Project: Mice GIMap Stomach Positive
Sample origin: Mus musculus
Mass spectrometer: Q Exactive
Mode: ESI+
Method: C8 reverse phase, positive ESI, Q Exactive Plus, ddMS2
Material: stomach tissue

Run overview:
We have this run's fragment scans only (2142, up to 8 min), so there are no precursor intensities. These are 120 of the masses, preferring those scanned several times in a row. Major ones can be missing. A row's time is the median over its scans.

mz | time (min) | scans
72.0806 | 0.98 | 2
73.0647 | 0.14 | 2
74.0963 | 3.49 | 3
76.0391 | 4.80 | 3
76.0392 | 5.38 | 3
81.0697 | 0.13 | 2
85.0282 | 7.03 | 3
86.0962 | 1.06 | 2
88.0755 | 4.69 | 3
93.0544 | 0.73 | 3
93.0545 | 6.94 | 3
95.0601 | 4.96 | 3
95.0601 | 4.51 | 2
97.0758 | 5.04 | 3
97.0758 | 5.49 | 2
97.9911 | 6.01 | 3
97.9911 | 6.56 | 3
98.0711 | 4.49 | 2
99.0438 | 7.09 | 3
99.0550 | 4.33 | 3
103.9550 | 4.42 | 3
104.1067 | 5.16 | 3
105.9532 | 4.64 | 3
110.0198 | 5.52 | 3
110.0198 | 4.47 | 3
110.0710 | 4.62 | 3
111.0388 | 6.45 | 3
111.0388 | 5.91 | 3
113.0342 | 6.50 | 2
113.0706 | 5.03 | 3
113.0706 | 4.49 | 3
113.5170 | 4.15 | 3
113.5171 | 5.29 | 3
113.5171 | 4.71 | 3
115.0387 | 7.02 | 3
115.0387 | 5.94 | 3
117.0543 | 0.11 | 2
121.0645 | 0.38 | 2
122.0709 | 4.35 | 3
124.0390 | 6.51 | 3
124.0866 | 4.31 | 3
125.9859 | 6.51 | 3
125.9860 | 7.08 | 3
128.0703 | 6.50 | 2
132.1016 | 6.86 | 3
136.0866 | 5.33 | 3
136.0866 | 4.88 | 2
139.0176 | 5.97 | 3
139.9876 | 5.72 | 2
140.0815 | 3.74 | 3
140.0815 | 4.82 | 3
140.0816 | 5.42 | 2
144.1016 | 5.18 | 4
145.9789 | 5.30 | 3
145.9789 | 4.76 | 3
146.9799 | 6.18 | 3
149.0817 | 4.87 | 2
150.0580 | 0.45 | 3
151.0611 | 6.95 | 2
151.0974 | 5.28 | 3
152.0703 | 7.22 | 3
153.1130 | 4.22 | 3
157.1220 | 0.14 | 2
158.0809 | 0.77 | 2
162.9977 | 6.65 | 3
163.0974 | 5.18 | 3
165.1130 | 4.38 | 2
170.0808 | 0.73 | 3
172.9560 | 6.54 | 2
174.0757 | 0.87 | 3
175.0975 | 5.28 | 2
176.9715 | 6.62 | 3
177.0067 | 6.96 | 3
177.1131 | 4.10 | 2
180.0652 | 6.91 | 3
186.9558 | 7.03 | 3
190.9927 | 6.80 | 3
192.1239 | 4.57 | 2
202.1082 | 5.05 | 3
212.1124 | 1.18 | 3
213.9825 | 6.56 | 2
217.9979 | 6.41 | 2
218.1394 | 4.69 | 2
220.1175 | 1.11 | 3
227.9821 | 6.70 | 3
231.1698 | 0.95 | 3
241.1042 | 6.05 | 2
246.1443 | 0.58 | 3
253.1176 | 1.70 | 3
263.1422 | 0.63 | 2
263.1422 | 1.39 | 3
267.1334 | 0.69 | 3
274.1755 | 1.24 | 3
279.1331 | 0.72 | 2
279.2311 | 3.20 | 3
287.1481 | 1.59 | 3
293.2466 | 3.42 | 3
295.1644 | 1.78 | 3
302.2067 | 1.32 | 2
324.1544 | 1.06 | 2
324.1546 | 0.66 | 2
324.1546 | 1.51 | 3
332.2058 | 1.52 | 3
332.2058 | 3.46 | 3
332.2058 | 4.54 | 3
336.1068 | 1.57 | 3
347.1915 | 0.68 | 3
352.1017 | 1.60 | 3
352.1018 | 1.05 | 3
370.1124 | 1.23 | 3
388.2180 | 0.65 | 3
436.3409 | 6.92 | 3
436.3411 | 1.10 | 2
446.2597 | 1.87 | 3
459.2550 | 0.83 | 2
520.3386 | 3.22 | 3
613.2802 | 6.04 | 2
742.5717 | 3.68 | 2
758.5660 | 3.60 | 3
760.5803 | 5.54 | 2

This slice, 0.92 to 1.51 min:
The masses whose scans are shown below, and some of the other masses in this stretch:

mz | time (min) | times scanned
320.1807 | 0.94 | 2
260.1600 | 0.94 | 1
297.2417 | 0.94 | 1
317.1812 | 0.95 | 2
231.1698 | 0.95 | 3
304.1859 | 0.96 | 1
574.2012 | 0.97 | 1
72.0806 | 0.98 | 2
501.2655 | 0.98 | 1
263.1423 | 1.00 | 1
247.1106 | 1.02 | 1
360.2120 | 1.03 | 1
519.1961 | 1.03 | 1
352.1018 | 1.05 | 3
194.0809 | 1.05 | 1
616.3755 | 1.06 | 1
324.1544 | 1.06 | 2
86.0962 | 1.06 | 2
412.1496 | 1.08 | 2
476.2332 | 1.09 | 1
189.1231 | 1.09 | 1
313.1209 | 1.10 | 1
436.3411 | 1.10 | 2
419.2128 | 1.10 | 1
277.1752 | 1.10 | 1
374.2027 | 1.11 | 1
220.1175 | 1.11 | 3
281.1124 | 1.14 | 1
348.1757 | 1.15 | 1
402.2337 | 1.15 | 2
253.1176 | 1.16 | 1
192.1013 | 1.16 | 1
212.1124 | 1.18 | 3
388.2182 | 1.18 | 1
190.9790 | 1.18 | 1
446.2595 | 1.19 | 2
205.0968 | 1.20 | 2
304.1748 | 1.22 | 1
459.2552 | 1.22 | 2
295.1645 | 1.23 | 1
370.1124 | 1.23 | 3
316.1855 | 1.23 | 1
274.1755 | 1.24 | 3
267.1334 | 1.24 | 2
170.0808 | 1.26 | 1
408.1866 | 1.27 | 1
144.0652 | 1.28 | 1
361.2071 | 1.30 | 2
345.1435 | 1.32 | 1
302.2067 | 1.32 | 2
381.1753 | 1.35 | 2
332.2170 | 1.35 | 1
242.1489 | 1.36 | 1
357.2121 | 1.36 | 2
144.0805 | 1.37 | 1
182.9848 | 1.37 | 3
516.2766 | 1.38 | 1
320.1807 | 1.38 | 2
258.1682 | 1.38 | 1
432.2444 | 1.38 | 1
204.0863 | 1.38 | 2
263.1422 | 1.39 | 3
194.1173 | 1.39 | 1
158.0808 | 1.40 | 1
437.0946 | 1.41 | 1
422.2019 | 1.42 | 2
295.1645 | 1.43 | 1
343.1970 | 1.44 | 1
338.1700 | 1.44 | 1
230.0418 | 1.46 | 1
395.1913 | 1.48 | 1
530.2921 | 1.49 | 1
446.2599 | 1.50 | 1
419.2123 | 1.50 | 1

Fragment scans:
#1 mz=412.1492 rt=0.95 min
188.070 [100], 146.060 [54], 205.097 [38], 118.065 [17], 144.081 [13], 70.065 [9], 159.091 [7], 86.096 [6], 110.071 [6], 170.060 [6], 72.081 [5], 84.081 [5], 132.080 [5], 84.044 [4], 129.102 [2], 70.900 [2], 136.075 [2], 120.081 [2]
Ion C21H22N3O6+, likely [M+H]+ of C21H21N3O6; structure open. Likely class: Carboxylic acids and derivatives.
Assigned peaks: m/z 70.065 C4H8N+; m/z 72.081 C4H10N+; m/z 84.044 C4H6NO+; m/z 84.081 C5H10N+; m/z 86.096 C5H12N+; m/z 110.071 C5H8N3+; m/z 118.065 C8H8N+; m/z 132.080 C9H10N+; m/z 144.081 C10H10N+; m/z 146.060 C9H8NO+; m/z 159.091 C10H11N2+; m/z 170.060 C11H8NO+; m/z 188.070 C11H10NO2+; m/z 205.097 C11H13N2O2+
Ranked candidates for C21H21N3O6 [M+H]+: O=C(NC(Cc1ccc(O)cc1)C(=O)O)NC(Cc1c[nH]c2ccccc12)C(=O)O (in silico) (0.14); CC1(C(=O)O)CC(=CC=NC(Cc2c[nH]c3ccccc23)C(=O)O)C=C(C(=O)O)N1 (0.03); something else (0.83)

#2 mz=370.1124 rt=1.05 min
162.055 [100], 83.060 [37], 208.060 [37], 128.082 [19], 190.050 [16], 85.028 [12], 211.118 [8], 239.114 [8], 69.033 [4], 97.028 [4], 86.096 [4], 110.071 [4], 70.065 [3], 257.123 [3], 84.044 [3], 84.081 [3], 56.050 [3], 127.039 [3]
Ion C16H20NO9+, likely [M+H]+ of C16H19NO9; structure open.
Assigned peaks: m/z 69.033 C4H5O+; m/z 85.028 C4H5O2+; m/z 86.096 C5H12N+; m/z 97.028 C5H5O2+; m/z 162.055 C9H8NO2+; m/z 190.050 C10H8NO3+ (C6H12O6 lost); m/z 208.060 C10H10NO4+ (C6H10O5 lost)
Ranked candidates for C16H19NO9 [M+H]+: 7-hydroxy-2-oxindole-3-acetic acid beta-glucoside, O=C(O)CC1C(=O)Nc2c(OC3OC(CO)C(O)C(O)C3O)cccc21 (0.21); something else (0.79)

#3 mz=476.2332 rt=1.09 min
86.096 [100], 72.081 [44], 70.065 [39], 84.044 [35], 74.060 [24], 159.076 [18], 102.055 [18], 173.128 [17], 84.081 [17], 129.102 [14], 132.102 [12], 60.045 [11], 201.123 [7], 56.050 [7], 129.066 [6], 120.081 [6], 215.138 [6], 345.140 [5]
Ion C19H34N5O9+, likely [M+H]+ of C19H33N5O9; structure open.
Assigned peaks: m/z 56.050 C3H6N+; m/z 60.045 C2H6NO+; m/z 70.065 C4H8N+; m/z 72.081 C4H10N+; m/z 74.060 C3H8NO+; m/z 84.044 C4H6NO+; m/z 84.081 C5H10N+; m/z 86.096 C5H12N+; m/z 102.055 C4H8NO2+; m/z 120.081 C8H10N+; m/z 129.066 C5H9N2O2+; m/z 129.102 C6H13N2O+; m/z 132.102 C6H14NO2+; m/z 159.076 C6H11N2O3+; m/z 173.128 C8H17N2O2+; m/z 201.123 C9H17N2O3+; m/z 215.138 C10H19N2O3+; m/z 345.140 C13H21N4O7+ (C6H13NO2 lost)

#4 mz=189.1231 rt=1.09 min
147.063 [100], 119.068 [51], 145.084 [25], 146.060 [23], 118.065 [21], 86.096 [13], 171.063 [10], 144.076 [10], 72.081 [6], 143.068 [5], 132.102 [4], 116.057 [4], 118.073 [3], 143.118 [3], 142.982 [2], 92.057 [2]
Composition C8H17N2O3+; not identified further. Much of the strong signal is not assigned to this ion.

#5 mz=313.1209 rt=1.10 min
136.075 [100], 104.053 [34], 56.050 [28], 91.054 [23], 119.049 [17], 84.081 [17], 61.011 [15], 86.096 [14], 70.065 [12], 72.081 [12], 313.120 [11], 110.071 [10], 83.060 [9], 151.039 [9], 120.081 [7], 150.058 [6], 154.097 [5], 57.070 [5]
[M+H]+ of C14H20N2O4S; probably Methionyl-tyrosine, CSCCC(N)C(=O)NC(Cc1ccc(O)cc1)C(=O)O or a near isomer. Likely class: Carboxylic acids and derivatives.
Assigned peaks: m/z 56.050 C3H6N+; m/z 57.070 C4H9+; m/z 61.011 C2H5S+; m/z 70.065 C4H8N+; m/z 72.081 C4H10N+; m/z 83.060 C4H7N2+; m/z 84.081 C5H10N+; m/z 86.096 C5H12N+; m/z 91.054 C7H7+; m/z 104.053 C4H10NS+; m/z 119.049 C8H7O+ (C6H14N2O3S lost); m/z 120.081 C8H10N+ (C6H11NO4S lost); m/z 136.075 C8H10NO+ (C6H11NO3S lost); m/z 150.058 C5H12NO2S+ (C9H9NO2 lost); m/z 151.039 C8H7O3+ (C6H14N2OS lost); m/z 313.120 C14H21N2O4S+ precursor

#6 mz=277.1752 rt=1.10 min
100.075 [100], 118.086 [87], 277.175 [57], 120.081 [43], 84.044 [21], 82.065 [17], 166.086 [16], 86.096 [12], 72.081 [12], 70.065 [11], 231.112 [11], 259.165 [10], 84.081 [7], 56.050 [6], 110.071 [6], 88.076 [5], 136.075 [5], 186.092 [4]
Ion C12H25N2O5+, likely [M+H]+ of C12H24N2O5; structure open. Likely class: Carboxylic acids and derivatives.
Assigned peaks: m/z 56.050 C3H6N+; m/z 70.065 C4H8N+; m/z 72.081 C4H10N+; m/z 82.065 C5H8N+ (C7H17NO5 lost); m/z 84.044 C4H6NO+ (C8H19NO4 lost); m/z 84.081 C5H10N+ (C7H15NO5 lost); m/z 86.096 C5H12N+ (C7H13NO5 lost); m/z 88.076 C4H10NO+ (C8H15NO4 lost); m/z 100.075 C5H10NO+ (C7H15NO4 lost); m/z 118.086 C5H12NO2+ (C7H13NO3 lost); m/z 120.081 C8H10N+; m/z 136.075 C8H10NO+; m/z 166.086 C9H12NO2+; m/z 259.165 C12H23N2O4+ (H2O lost); m/z 277.175 C12H25N2O5+ precursor

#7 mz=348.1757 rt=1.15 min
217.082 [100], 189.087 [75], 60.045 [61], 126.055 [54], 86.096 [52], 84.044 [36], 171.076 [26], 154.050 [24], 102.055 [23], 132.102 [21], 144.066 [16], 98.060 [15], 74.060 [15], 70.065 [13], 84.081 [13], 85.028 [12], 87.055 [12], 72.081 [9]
Ion C14H26N3O7+, likely [M+H]+ of C14H25N3O7; structure open.
Assigned peaks: m/z 60.045 C2H6NO+; m/z 70.065 C4H8N+; m/z 72.081 C4H10N+; m/z 74.060 C3H8NO+; m/z 84.044 C4H6NO+; m/z 84.081 C5H10N+; m/z 85.028 C4H5O2+; m/z 86.096 C5H12N+; m/z 87.055 C3H7N2O+; m/z 98.060 C5H8NO+; m/z 102.055 C4H8NO2+; m/z 126.055 C6H8NO2+; m/z 132.102 C6H14NO2+; m/z 144.066 C6H10NO3+; m/z 154.050 C7H8NO3+ (C7H18N2O4 lost); m/z 171.076 C7H11N2O3+ (C7H15NO4 lost); m/z 189.087 C7H13N2O4+ (C7H13NO3 lost); m/z 217.082 C8H13N2O5+ (C6H13NO2 lost)
Ranked candidates for C14H25N3O7 [M+H]+: Ser-Glu-Leu, CC(C)CC(NC(=O)C(CCC(=O)O)NC(=O)C(N)CO)C(=O)O (0.24); Ser-Glu-Ile, CCC(C)C(NC(=O)C(CCC(=O)O)NC(=O)C(N)CO)C(=O)O (0.07); something else (0.69)

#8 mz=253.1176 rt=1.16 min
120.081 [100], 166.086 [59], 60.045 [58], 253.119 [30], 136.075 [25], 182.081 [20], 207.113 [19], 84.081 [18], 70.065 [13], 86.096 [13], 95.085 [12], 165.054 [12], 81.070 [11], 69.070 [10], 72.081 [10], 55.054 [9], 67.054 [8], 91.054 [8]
Tentative: Ser-phe (C12H16N2O4, [M+H]+), NC(CO)C(=O)NC(Cc1ccccc1)C(=O)O, or a close isomer. Compound class: Organic acids and derivatives / Carboxylic acids and derivatives.
Assigned peaks: m/z 60.045 C2H6NO+ (C10H11NO3 lost); m/z 69.070 C5H9+ (C7H8N2O4 lost); m/z 70.065 C4H8N+ (C8H9NO4 lost); m/z 72.081 C4H10N+ (C8H7NO4 lost); m/z 81.070 C6H9+ (C6H8N2O4 lost); m/z 84.081 C5H10N+ (C7H7NO4 lost); m/z 86.096 C5H12N+ (C7H5NO4 lost); m/z 95.085 C7H11+ (C5H6N2O4 lost); m/z 120.081 C8H10N+ (C4H7NO4 lost); m/z 136.075 C8H10NO+ (C4H7NO3 lost); m/z 166.086 C9H12NO2+ (C3H5NO2 lost); m/z 207.113 C11H15N2O2+ (CH2O2 lost); m/z 253.119 C12H17N2O4+ precursor

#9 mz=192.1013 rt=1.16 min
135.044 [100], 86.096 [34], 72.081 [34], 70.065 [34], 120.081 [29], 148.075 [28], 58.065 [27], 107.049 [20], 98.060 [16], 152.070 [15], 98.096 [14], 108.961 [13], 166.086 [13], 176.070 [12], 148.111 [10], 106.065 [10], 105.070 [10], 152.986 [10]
Composition C11H14NO2+; not identified further. May be an in-source fragment.
Assigned peaks: m/z 58.065 C3H8N+ (C8H6O2 lost); m/z 70.065 C4H8N+ (C7H6O2 lost); m/z 72.081 C4H10N+ (C7H4O2 lost); m/z 98.060 C5H8NO+ (C6H6O lost); m/z 105.070 C8H9+ (C3H5NO2 lost); m/z 106.065 C7H8N+ (C4H6O2 lost); m/z 107.049 C7H7O+ (C4H7NO lost); m/z 120.081 C8H10N+ (C3H4O2 lost); m/z 135.044 C8H7O2+ (C3H7N lost); m/z 148.075 C9H10NO+ (C2H4O lost); m/z 148.111 C10H14N+ (CO2 lost); m/z 152.070 C8H10NO2+ (C3H4 lost); m/z 166.086 C9H12NO2+ (C2H2 lost); m/z 176.070 C10H10NO2+ (CH4 lost)

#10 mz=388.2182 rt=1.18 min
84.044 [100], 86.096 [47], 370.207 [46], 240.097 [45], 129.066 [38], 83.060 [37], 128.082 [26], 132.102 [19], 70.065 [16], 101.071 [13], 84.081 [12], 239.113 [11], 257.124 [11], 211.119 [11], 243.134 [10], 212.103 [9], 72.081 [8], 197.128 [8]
Ion C16H30N5O6+, likely [M+H]+ of C16H29N5O6; structure open.
Assigned peaks: m/z 70.065 C4H8N+; m/z 72.081 C4H10N+; m/z 83.060 C4H7N2+; m/z 84.044 C4H6NO+; m/z 84.081 C5H10N+; m/z 86.096 C5H12N+; m/z 101.071 C4H9N2O+; m/z 128.082 C5H10N3O+; m/z 129.066 C5H9N2O2+; m/z 132.102 C6H14NO2+; m/z 197.128 C10H17N2O2+ (C6H13N3O4 lost); m/z 211.119 C9H15N4O2+ (C7H15NO4 lost); m/z 212.103 C9H14N3O3+ (C7H16N2O3 lost); m/z 239.113 C10H15N4O3+ (C6H15NO3 lost); m/z 240.097 C10H14N3O4+ (C6H16N2O2 lost); m/z 243.134 C11H19N2O4+ (C5H11N3O2 lost); m/z 257.124 C10H17N4O4+ (C6H13NO2 lost); m/z 370.207 C16H28N5O5+ (H2O lost)
Ranked candidates for C16H29N5O6 [M+H]+: Gln-Gln-Leu, CC(C)CC(NC(=O)C(CCC(N)=O)NC(=O)C(N)CCC(N)=O)C(=O)O (0.28); Gln-Gln-Ile, CCC(C)C(NC(=O)C(CCC(N)=O)NC(=O)C(N)CCC(N)=O)C(=O)O (0.15); something else (0.57)

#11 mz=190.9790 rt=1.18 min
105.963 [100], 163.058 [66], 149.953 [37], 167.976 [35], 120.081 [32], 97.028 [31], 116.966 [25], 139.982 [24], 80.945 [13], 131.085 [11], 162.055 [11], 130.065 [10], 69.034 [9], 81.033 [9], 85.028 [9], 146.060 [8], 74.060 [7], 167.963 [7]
Reads as inorganic or metal-containing ion. A better scan would help confirm this.

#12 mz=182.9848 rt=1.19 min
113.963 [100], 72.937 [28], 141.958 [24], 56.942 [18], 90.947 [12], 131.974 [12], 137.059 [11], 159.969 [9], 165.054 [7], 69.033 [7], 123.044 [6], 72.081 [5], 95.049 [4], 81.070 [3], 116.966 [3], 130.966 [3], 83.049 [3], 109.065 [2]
Reads as inorganic or metal-containing ion.

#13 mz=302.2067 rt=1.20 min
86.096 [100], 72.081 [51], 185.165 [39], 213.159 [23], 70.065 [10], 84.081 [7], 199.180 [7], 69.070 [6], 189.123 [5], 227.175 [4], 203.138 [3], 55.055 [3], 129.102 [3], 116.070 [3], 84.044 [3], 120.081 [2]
[M+H]+ of C14H27N3O4; a weak lead is Ile-Val-Ala, CCC(C)C(N)C(=O)NC(C(=O)NC(C)C(=O)O)C(C)C or something close to it. Likely class: Polypeptides.
Assigned peaks: m/z 69.070 C5H9+; m/z 70.065 C4H8N+; m/z 72.081 C4H10N+; m/z 84.081 C5H10N+; m/z 86.096 C5H12N+; m/z 185.165 C10H21N2O+ (C4H7NO3 lost); m/z 189.123 C8H17N2O3+ (C6H11NO lost); m/z 199.180 C11H23N2O+ (C3H5NO3 lost); m/z 213.159 C11H21N2O2+ (C3H7NO2 lost)
Ranked candidates for C14H27N3O4 [M+H]+: Ile-Val-Ala, CCC(C)C(N)C(=O)NC(C(=O)NC(C)C(=O)O)C(C)C (0.24); Val-Ile-Ala, CCC(C)C(NC(=O)C(N)C(C)C)C(=O)NC(C)C(=O)O (0.04); Leu-Val-Ala, CC(C)CC(N)C(=O)NC(C(=O)NC(C)C(=O)O)C(C)C (0.03); something else (0.69)

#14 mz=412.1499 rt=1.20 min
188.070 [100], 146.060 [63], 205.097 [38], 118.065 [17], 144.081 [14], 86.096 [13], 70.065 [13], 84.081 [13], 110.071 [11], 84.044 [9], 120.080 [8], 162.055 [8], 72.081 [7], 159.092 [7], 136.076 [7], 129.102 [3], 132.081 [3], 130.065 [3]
Ion C21H22N3O6+, likely [M+H]+ of C21H21N3O6; structure open. Likely class: Carboxylic acids and derivatives.
Assigned peaks: m/z 70.065 C4H8N+; m/z 72.081 C4H10N+; m/z 84.044 C4H6NO+; m/z 84.081 C5H10N+; m/z 86.096 C5H12N+; m/z 110.071 C5H8N3+; m/z 118.065 C8H8N+; m/z 120.080 C8H10N+; m/z 136.076 C8H10NO+; m/z 144.081 C10H10N+; m/z 146.060 C9H8NO+; m/z 159.092 C10H11N2+; m/z 162.055 C9H8NO2+; m/z 188.070 C11H10NO2+; m/z 205.097 C11H13N2O2+
Ranked candidates for C21H21N3O6 [M+H]+: O=C(NC(Cc1ccc(O)cc1)C(=O)O)NC(Cc1c[nH]c2ccccc12)C(=O)O (in silico) (0.14); CC1(C(=O)O)CC(=CC=NC(Cc2c[nH]c3ccccc23)C(=O)O)C=C(C(=O)O)N1 (0.03); something else (0.83)

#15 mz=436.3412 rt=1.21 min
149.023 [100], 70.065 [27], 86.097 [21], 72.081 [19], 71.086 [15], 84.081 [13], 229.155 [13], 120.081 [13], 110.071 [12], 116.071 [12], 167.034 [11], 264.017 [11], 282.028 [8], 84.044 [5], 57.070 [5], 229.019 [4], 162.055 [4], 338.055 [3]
Composition C26H46NO4+; not identified further. Likely class: Benzene and substituted derivatives.
Assigned peaks: m/z 57.070 C4H9+; m/z 71.086 C5H11+; m/z 149.023 C8H5O3+; m/z 167.034 C8H7O4+

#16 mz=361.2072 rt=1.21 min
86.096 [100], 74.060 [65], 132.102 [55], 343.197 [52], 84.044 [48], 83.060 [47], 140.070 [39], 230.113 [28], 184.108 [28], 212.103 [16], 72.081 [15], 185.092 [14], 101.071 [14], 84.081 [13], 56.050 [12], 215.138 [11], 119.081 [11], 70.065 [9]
[M+H]+ of C15H28N4O6; a weak lead is Gln-Thr-Leu, CC(C)CC(NC(=O)C(NC(=O)C(N)CCC(N)=O)C(C)O)C(=O)O or something close to it.
Assigned peaks: m/z 56.050 C3H6N+; m/z 70.065 C4H8N+; m/z 72.081 C4H10N+; m/z 74.060 C3H8NO+; m/z 83.060 C4H7N2+; m/z 84.044 C4H6NO+; m/z 84.081 C5H10N+; m/z 86.096 C5H12N+; m/z 101.071 C4H9N2O+; m/z 119.081 C4H11N2O2+; m/z 132.102 C6H14NO2+; m/z 140.070 C7H10NO2+; m/z 184.108 C8H14N3O2+ (C7H15NO4 lost); m/z 185.092 C8H13N2O3+ (C7H16N2O3 lost); m/z 212.103 C9H14N3O3+ (C6H15NO3 lost); m/z 215.138 C10H19N2O3+ (C5H10N2O3 lost); m/z 230.113 C9H16N3O4+ (C6H13NO2 lost); m/z 343.197 C15H27N4O5+ (H2O lost)
Ranked candidates for C15H28N4O6 [M+H]+: Gln-Thr-Leu, CC(C)CC(NC(=O)C(NC(=O)C(N)CCC(N)=O)C(C)O)C(=O)O (0.30); Gln-Thr-Ile, CCC(C)C(NC(=O)C(NC(=O)C(N)CCC(N)=O)C(C)O)C(=O)O (0.11); something else (0.59)

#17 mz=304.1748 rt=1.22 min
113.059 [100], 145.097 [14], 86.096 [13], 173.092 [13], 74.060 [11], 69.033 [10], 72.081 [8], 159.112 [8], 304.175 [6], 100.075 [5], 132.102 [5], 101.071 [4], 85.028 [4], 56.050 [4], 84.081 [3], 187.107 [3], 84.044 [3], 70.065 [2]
Tentatively C=C(C)C(=O)OCCOCCOCCOC(=O)C(=C)C (C14H22O6, [M+NH4]+).
Assigned peaks: m/z 69.033 C4H5O+; m/z 113.059 C6H9O2+ (C8H17NO4 lost); m/z 304.175 C14H26NO6+ precursor
Ranked candidates for C14H22O6 [M+NH4]+: C=C(C)C(=O)OCCOCCOCCOC(=O)C(=C)C (0.70); something else (0.30)

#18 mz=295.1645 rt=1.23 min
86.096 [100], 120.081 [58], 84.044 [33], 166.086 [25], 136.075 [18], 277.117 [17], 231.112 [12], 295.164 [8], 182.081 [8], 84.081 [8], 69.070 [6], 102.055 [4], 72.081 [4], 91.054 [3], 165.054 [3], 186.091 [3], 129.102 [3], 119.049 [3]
[M+H]+ of C15H22N2O4; a weak lead is H-Leu-Tyr-OH, CC(C)CC(N)C(=O)NC(Cc1ccc(O)cc1)C(=O)O or something close to it. Likely class: Carboxylic acids and derivatives.
Assigned peaks: m/z 69.070 C5H9+; m/z 84.044 C4H6NO+; m/z 84.081 C5H10N+; m/z 86.096 C5H12N+; m/z 102.055 C4H8NO2+ (C11H15NO2 lost); m/z 120.081 C8H10N+ (C7H13NO4 lost); m/z 136.075 C8H10NO+ (C7H13NO3 lost); m/z 166.086 C9H12NO2+ (C6H11NO2 lost); m/z 182.081 C9H12NO3+ (C6H11NO lost); m/z 231.112 C13H15N2O2+; m/z 295.164 C15H23N2O4+ precursor

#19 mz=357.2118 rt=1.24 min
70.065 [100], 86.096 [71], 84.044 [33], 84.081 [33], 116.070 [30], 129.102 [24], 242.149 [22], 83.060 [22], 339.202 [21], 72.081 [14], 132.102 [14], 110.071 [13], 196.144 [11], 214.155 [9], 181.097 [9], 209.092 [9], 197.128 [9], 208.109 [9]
Ion C16H29N4O5+, likely [M+H]+ of C16H28N4O5; structure open. Likely class: Carboxylic acids and derivatives.
Assigned peaks: m/z 70.065 C4H8N+; m/z 72.081 C4H10N+; m/z 83.060 C4H7N2+; m/z 84.044 C4H6NO+; m/z 84.081 C5H10N+; m/z 86.096 C5H12N+; m/z 110.071 C5H8N3+; m/z 116.070 C5H10NO2+; m/z 129.102 C6H13N2O+; m/z 132.102 C6H14NO2+; m/z 181.097 C9H13N2O2+ (C7H16N2O3 lost); m/z 196.144 C10H18N3O+ (C6H11NO4 lost); m/z 197.128 C10H17N2O2+ (C6H12N2O3 lost); m/z 209.092 C10H13N2O3+ (C6H16N2O2 lost); m/z 214.155 C10H20N3O2+ (C6H9NO3 lost); m/z 242.149 C11H20N3O3+ (C5H9NO2 lost); m/z 339.202 C16H27N4O4+ (H2O lost)
Ranked candidates for C16H28N4O5 [M+H]+: Gln-Ile-Pro, CCC(C)C(NC(=O)C(N)CCC(N)=O)C(=O)N1CCCC1C(=O)O (0.07); Gln-Leu-Pro, CC(C)CC(NC(=O)C(N)CCC(N)=O)C(=O)N1CCCC1C(=O)O (0.07); something else (0.86)

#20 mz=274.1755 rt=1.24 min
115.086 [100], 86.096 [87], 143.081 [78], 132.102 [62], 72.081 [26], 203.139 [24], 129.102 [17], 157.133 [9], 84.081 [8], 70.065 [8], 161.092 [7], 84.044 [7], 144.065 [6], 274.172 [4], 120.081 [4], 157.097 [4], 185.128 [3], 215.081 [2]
Ion C12H24N3O4+, likely [M+H]+ of C12H23N3O4; structure open.
Assigned peaks: m/z 70.065 C4H8N+; m/z 72.081 C4H10N+; m/z 84.044 C4H6NO+ (C8H18N2O3 lost); m/z 84.081 C5H10N+ (C7H14N2O4 lost); m/z 86.096 C5H12N+ (C7H12N2O4 lost); m/z 115.086 C5H11N2O+ (C7H13NO3 lost); m/z 120.081 C8H10N+; m/z 129.102 C6H13N2O+ (C6H11NO3 lost); m/z 132.102 C6H14NO2+ (C6H10N2O2 lost); m/z 143.081 C6H11N2O2+ (C6H13NO2 lost); m/z 144.065 C6H10NO3+ (C6H14N2O lost); m/z 157.133 C8H17N2O+ (C4H7NO3 lost); m/z 161.092 C6H13N2O3+ (C6H11NO lost); m/z 203.139 C9H19N2O3+ (C3H5NO lost); m/z 274.172 C12H24N3O4+ precursor
Ranked candidates for C12H23N3O4 [M+H]+: Ala-Ala-Leu, CC(C)CC(NC(=O)C(C)NC(=O)C(C)N)C(=O)O (0.19); Ala-Ala-Ile, CCC(C)C(NC(=O)C(C)NC(=O)C(C)N)C(=O)O (0.14); something else (0.67)

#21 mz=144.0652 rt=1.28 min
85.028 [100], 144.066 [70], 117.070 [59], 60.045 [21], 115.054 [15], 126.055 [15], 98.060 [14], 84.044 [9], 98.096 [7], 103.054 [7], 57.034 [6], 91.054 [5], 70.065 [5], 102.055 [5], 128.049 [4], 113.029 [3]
Composition C6H10NO3+; not identified further.
Assigned peaks: m/z 57.034 C3H5O+ (C3H5NO2 lost); m/z 60.045 C2H6NO+ (C4H4O2 lost); m/z 70.065 C4H8N+ (C2H2O3 lost); m/z 84.044 C4H6NO+ (C2H4O2 lost); m/z 85.028 C4H5O2+ (C2H5NO lost); m/z 98.060 C5H8NO+ (CH2O2 lost); m/z 102.055 C4H8NO2+ (C2H2O lost); m/z 126.055 C6H8NO2+ (H2O lost); m/z 144.066 C6H10NO3+ precursor

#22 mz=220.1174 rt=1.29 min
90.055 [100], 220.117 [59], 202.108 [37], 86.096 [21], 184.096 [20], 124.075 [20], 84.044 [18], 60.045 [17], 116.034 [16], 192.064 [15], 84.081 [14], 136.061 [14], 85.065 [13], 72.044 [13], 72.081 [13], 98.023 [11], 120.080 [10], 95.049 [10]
Tentative: pantothenic acid (C9H17NO5, [M+H]+), CC(C)(CO)C(O)C(=O)NCCC(=O)O, or a close isomer. (Organic oxygen compounds > Organooxygen compounds).
Assigned peaks: m/z 72.044 C3H6NO+ (C6H12O4 lost); m/z 85.065 C5H9O+ (C4H9NO4 lost); m/z 86.096 C5H12N+ (C4H6O5 lost); m/z 90.055 C3H8NO2+ (C6H10O3 lost); m/z 95.049 C6H7O+; m/z 98.023 C4H4NO2+; m/z 116.034 C4H6NO3+ (C5H12O2 lost); m/z 124.075 C7H10NO+; m/z 184.096 C9H14NO3+ (2 H2O lost); m/z 202.108 C9H16NO4+ (H2O lost); m/z 220.117 C9H18NO5+ precursor

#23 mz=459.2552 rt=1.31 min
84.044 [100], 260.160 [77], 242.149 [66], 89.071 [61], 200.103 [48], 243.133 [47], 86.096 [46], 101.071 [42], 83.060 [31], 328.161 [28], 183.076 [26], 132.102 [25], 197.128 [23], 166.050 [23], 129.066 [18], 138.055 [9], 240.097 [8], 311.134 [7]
Ion C19H35N6O7+, likely [M+H]+ of C19H34N6O7; structure open. Likely class: Polypeptides.
Assigned peaks: m/z 83.060 C4H7N2+; m/z 84.044 C4H6NO+; m/z 86.096 C5H12N+; m/z 89.071 C3H9N2O+; m/z 101.071 C4H9N2O+; m/z 129.066 C5H9N2O2+; m/z 132.102 C6H14NO2+; m/z 138.055 C7H8NO2+; m/z 166.050 C8H8NO3+; m/z 183.076 C8H11N2O3+; m/z 197.128 C10H17N2O2+; m/z 200.103 C8H14N3O3+; m/z 240.097 C10H14N3O4+; m/z 242.149 C11H20N3O3+; m/z 243.133 C11H19N2O4+; m/z 260.160 C11H22N3O4+ (C8H13N3O3 lost); m/z 311.134 C13H19N4O5+ (C6H16N2O2 lost); m/z 328.161 C13H22N5O5+ (C6H13NO2 lost)
Ranked candidates for C19H34N6O7 [M+H]+: CC(C)CC(NC(=O)C(CCC(N)=O)NC(=O)C(CCC(N)=O)NC(=O)C(C)N)C(=O)O (in silico) (0.15); CCC(C)C(NC(=O)C(CCC(N)=O)NC(=O)C(CCC(N)=O)NC(=O)C(C)N)C(=O)O (in silico) (0.05); something else (0.80)

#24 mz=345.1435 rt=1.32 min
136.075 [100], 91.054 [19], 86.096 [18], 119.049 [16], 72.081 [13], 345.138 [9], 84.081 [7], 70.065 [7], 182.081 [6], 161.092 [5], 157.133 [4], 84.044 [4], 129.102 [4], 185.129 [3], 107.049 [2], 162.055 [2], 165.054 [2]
Tentative: Tyr-Tyr (C18H20N2O5, [M+H]+), NC(Cc1ccc(O)cc1)C(O)=NC(Cc1ccc(O)cc1)C(=O)O, or a close isomer. Class: Carboxylic acids and derivatives.
Assigned peaks: m/z 91.054 C7H7+; m/z 107.049 C7H7O+; m/z 119.049 C8H7O+; m/z 136.075 C8H10NO+; m/z 162.055 C9H8NO2+ (C9H13NO3 lost); m/z 165.054 C9H9O3+ (C9H12N2O2 lost); m/z 182.081 C9H12NO3+ (C9H9NO2 lost)

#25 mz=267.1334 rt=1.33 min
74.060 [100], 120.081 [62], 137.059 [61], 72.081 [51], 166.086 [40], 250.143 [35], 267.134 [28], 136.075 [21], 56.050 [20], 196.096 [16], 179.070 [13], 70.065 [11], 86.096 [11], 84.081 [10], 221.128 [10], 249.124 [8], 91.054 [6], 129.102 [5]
Formula C13H18N2O4, ion [M+H]+. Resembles H-Thr-Phe-OH (CC(O)C(N)C(=O)NC(Cc1ccccc1)C(=O)O) but not peak for peak; possibly an isomer. (Organic acids and derivatives / Carboxylic acids and derivatives).
Assigned peaks: m/z 56.050 C3H6N+; m/z 70.065 C4H8N+ (C9H11NO4 lost); m/z 72.081 C4H10N+ (C9H9NO4 lost); m/z 74.060 C3H8NO+ (C10H11NO3 lost); m/z 84.081 C5H10N+ (C8H9NO4 lost); m/z 86.096 C5H12N+ (C8H7NO4 lost); m/z 91.054 C7H7+ (C6H12N2O4 lost); m/z 120.081 C8H10N+ (C5H9NO4 lost); m/z 129.102 C6H13N2O+ (C7H6O3 lost); m/z 136.075 C8H10NO+ (C5H9NO3 lost); m/z 137.059 C8H9O2+ (C5H10N2O2 lost); m/z 166.086 C9H12NO2+ (C4H7NO2 lost); m/z 179.070 C10H11O3+ (C3H8N2O lost); m/z 221.128 C12H17N2O2+ (CH2O2 lost); m/z 249.124 C13H17N2O3+ (H2O lost); m/z 267.134 C13H19N2O4+ precursor

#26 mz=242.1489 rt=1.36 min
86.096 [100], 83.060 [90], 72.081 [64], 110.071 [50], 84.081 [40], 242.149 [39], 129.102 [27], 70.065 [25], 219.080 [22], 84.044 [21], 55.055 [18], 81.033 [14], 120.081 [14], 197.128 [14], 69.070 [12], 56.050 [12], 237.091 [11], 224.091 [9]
Composition C11H20N3O3+; not identified further. Likely class: Carboxylic acids and derivatives.
Assigned peaks: m/z 55.055 C4H7+ (C7H13N3O3 lost); m/z 56.050 C3H6N+ (C8H14N2O3 lost); m/z 69.070 C5H9+ (C6H11N3O3 lost); m/z 70.065 C4H8N+ (C7H12N2O3 lost); m/z 72.081 C4H10N+ (C7H10N2O3 lost); m/z 81.033 C5H5O+ (C6H15N3O2 lost); m/z 83.060 C4H7N2+ (C7H13NO3 lost); m/z 84.044 C4H6NO+ (C7H14N2O2 lost); m/z 84.081 C5H10N+ (C6H10N2O3 lost); m/z 86.096 C5H12N+ (C6H8N2O3 lost); m/z 110.071 C5H8N3+ (C6H12O3 lost); m/z 120.081 C8H10N+ (C3H10N2O3 lost); m/z 129.102 C6H13N2O+ (C5H7NO2 lost); m/z 197.128 C10H17N2O2+ (CH3NO lost); m/z 242.149 C11H20N3O3+ precursor

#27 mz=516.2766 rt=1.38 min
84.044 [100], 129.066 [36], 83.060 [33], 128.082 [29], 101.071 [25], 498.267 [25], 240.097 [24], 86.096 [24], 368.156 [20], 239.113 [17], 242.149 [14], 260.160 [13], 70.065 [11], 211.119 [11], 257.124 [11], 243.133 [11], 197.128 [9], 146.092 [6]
Ion C21H38N7O8+, likely [M+H]+ of C21H37N7O8; structure open. Likely class: Polypeptides.
Assigned peaks: m/z 70.065 C4H8N+; m/z 83.060 C4H7N2+; m/z 84.044 C4H6NO+; m/z 86.096 C5H12N+; m/z 101.071 C4H9N2O+; m/z 128.082 C5H10N3O+; m/z 129.066 C5H9N2O2+; m/z 146.092 C5H12N3O2+; m/z 197.128 C10H17N2O2+; m/z 211.119 C9H15N4O2+; m/z 239.113 C10H15N4O3+; m/z 240.097 C10H14N3O4+; m/z 242.149 C11H20N3O3+; m/z 243.133 C11H19N2O4+; m/z 257.124 C10H17N4O4+; m/z 260.160 C11H22N3O4+; m/z 368.156 C15H22N5O6+ (C6H16N2O2 lost); m/z 498.267 C21H36N7O7+ (H2O lost)
Ranked candidates for C21H37N7O8 [M+H]+: CC(C)CC(NC(=O)C(CCC(N)=O)NC(=O)C(CCC(N)=O)NC(=O)C(N)CCC(N)=O)C(=O)O (in silico) (0.07); CCC(C)C(NC(=O)C(CCC(N)=O)NC(=O)C(CCC(N)=O)NC(=O)C(N)CCC(N)=O)C(=O)O (in silico) (0.05); something else (0.88)

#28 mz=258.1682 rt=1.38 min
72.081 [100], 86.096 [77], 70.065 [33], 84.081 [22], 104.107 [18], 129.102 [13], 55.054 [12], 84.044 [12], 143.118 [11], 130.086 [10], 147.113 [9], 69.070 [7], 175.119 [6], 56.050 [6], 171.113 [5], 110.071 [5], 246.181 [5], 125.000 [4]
Fragments with one fitting formula: 130.086 C6H12NO2+, 104.107 C5H14NO+, 86.096 C5H12N+, 84.081 C5H10N+, 84.044 C4H6NO+, 72.081 C4H10N+, 70.065 C4H8N+, 69.070 C5H9+, 56.050 C3H6N+, 55.054 C4H7+.

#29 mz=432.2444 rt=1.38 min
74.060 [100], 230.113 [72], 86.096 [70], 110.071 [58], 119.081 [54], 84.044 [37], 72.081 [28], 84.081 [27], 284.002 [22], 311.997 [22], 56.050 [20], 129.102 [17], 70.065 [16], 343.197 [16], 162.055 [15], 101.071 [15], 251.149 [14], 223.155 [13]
Ion C18H34N5O7+, likely [M+H]+ of C18H33N5O7; structure open.
Assigned peaks: m/z 56.050 C3H6N+; m/z 70.065 C4H8N+; m/z 72.081 C4H10N+; m/z 74.060 C3H8NO+; m/z 84.044 C4H6NO+; m/z 84.081 C5H10N+; m/z 86.096 C5H12N+; m/z 101.071 C4H9N2O+; m/z 110.071 C5H8N3+; m/z 119.081 C4H11N2O2+; m/z 129.102 C6H13N2O+; m/z 162.055 C9H8NO2+; m/z 223.155 C11H19N4O+; m/z 230.113 C9H16N3O4+; m/z 343.197 C15H27N4O5+ (C3H7NO2 lost)

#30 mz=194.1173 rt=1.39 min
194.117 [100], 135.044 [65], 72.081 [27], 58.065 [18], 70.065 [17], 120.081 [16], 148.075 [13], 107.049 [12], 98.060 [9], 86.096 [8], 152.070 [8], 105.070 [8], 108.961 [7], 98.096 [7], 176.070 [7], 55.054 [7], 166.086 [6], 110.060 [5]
Composition C11H16NO2+; not identified further.
Assigned peaks: m/z 55.054 C4H7+ (C7H9NO2 lost); m/z 58.065 C3H8N+ (C8H8O2 lost); m/z 70.065 C4H8N+ (C7H8O2 lost); m/z 72.081 C4H10N+ (C7H6O2 lost); m/z 86.096 C5H12N+ (C6H4O2 lost); m/z 98.060 C5H8NO+ (C6H8O lost); m/z 98.096 C6H12N+ (C5H4O2 lost); m/z 105.070 C8H9+ (C3H7NO2 lost); m/z 107.049 C7H7O+ (C4H9NO lost); m/z 110.060 C6H8NO+ (C5H8O lost); m/z 120.081 C8H10N+ (C3H6O2 lost); m/z 135.044 C8H7O2+ (C3H9N lost); m/z 148.075 C9H10NO+ (C2H6O lost); m/z 152.070 C8H10NO2+ (C3H6 lost); m/z 166.086 C9H12NO2+ (C2H4 lost); m/z 194.117 C11H16NO2+ precursor
Ranked candidates for C11H17NO3 [M+H-H2O]+: isoproterenol, CC(C)NCC(O)c1ccc(O)c(O)c1 (0.20); something else (0.80)

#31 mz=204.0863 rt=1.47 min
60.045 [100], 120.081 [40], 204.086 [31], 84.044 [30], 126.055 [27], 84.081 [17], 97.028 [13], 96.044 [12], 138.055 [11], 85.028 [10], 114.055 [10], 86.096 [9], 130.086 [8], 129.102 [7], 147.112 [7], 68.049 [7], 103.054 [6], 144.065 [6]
Composition C8H14NO5+; not identified further.
Assigned peaks: m/z 60.045 C2H6NO+ (C6H8O4 lost); m/z 68.049 C4H6N+ (C4H8O5 lost); m/z 84.044 C4H6NO+ (C4H8O4 lost); m/z 84.081 C5H10N+ (C3H4O5 lost); m/z 85.028 C4H5O2+ (C4H9NO3 lost); m/z 86.096 C5H12N+ (C3H2O5 lost); m/z 96.044 C5H6NO+ (C3H8O4 lost); m/z 97.028 C5H5O2+ (C3H9NO3 lost); m/z 114.055 C5H8NO2+ (C3H6O3 lost); m/z 126.055 C6H8NO2+ (C2H6O3 lost); m/z 130.086 C6H12NO2+ (C2H2O3 lost); m/z 138.055 C7H8NO2+; m/z 144.065 C6H10NO3+ (C2H4O2 lost); m/z 204.086 C8H14NO5+ precursor

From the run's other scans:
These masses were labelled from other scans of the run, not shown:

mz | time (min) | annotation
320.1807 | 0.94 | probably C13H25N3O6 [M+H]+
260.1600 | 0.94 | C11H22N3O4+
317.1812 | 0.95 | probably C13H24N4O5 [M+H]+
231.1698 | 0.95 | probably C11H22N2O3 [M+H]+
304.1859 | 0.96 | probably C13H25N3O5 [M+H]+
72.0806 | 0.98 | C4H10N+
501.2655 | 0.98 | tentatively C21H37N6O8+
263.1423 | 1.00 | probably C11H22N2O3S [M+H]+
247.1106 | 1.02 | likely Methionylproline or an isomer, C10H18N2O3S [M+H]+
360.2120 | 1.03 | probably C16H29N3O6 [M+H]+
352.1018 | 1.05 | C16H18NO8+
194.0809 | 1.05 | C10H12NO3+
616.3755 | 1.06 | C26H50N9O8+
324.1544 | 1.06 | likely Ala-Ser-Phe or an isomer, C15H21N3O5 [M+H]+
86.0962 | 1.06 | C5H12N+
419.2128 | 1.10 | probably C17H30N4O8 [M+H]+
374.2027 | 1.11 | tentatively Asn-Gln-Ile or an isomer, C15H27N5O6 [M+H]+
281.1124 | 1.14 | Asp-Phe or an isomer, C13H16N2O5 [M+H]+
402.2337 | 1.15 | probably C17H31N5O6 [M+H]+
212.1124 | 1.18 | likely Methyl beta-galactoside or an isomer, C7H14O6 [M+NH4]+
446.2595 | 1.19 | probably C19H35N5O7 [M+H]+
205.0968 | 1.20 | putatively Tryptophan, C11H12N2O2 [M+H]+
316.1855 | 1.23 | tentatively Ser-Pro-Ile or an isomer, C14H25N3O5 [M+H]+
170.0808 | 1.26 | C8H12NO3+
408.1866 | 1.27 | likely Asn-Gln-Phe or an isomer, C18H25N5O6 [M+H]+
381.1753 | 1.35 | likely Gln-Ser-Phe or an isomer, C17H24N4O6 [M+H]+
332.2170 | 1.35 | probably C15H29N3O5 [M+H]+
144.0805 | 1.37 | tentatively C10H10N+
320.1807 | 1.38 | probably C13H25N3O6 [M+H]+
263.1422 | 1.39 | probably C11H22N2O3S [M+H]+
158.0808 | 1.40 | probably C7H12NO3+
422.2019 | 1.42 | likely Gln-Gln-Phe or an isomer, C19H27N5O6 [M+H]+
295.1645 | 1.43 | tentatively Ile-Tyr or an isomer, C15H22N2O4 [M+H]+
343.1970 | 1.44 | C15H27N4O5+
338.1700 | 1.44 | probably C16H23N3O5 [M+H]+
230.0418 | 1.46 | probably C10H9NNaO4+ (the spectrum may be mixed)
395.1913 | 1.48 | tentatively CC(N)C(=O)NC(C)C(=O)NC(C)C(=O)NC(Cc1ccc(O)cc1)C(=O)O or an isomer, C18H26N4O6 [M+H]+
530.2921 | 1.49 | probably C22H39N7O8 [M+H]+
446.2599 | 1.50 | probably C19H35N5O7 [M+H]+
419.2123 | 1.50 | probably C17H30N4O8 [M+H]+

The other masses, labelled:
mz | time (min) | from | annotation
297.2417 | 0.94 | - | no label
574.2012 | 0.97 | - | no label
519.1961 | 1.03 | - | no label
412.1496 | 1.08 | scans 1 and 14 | probably C21H21N3O6 [M+H]+
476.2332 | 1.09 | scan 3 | probably C19H33N5O9 [M+H]+
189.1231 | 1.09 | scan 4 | probably C8H17N2O3+ (the spectrum may be mixed)
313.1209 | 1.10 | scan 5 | likely Methionyl-tyrosine or an isomer, C14H20N2O4S [M+H]+
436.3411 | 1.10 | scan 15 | C26H46NO4+
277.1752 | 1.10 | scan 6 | probably C12H24N2O5 [M+H]+
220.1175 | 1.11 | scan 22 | tentatively pantothenic acid or an isomer, C9H17NO5 [M+H]+
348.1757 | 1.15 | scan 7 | probably C14H25N3O7 [M+H]+
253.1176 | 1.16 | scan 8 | tentatively Ser-phe or an isomer, C12H16N2O4 [M+H]+
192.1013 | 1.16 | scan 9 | C11H14NO2+
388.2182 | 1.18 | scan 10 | probably C16H29N5O6 [M+H]+
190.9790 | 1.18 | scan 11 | probably an inorganic or metal-containing ion
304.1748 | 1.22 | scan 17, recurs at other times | tentatively C=C(C)C(=O)OCCOCCOCCOC(=O)C(=C)C, C14H22O6 [M+NH4]+, usually a lab contaminant (perhaps background, or a peak's tail)
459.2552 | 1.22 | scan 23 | probably C19H34N6O7 [M+H]+
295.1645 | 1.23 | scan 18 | tentatively H-Leu-Tyr-OH or an isomer, C15H22N2O4 [M+H]+
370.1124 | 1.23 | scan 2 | probably C16H19NO9 [M+H]+
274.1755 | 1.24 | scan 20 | probably C12H23N3O4 [M+H]+
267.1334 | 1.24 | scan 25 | tentatively H-Thr-Phe-OH or an isomer, C13H18N2O4 [M+H]+
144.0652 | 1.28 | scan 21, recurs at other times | C6H10NO3+ (perhaps background, or a peak's tail)
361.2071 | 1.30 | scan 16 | tentatively Gln-Thr-Leu or an isomer, C15H28N4O6 [M+H]+
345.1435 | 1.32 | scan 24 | tentatively Tyr-Tyr or an isomer, C18H20N2O5 [M+H]+
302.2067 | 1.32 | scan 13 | tentatively Ile-Val-Ala or an isomer, C14H27N3O4 [M+H]+
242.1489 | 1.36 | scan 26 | C11H20N3O3+
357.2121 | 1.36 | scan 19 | probably C16H28N4O5 [M+H]+
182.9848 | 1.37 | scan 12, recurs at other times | probably an inorganic or metal-containing ion (perhaps background, or a peak's tail)
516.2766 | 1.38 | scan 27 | probably C21H37N7O8 [M+H]+
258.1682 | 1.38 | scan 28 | no label
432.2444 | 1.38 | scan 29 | probably C18H33N5O7 [M+H]+
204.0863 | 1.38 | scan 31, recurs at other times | C8H14NO5+ (perhaps background, or a peak's tail)
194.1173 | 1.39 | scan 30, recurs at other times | C11H16NO2+ (perhaps background, or a peak's tail)
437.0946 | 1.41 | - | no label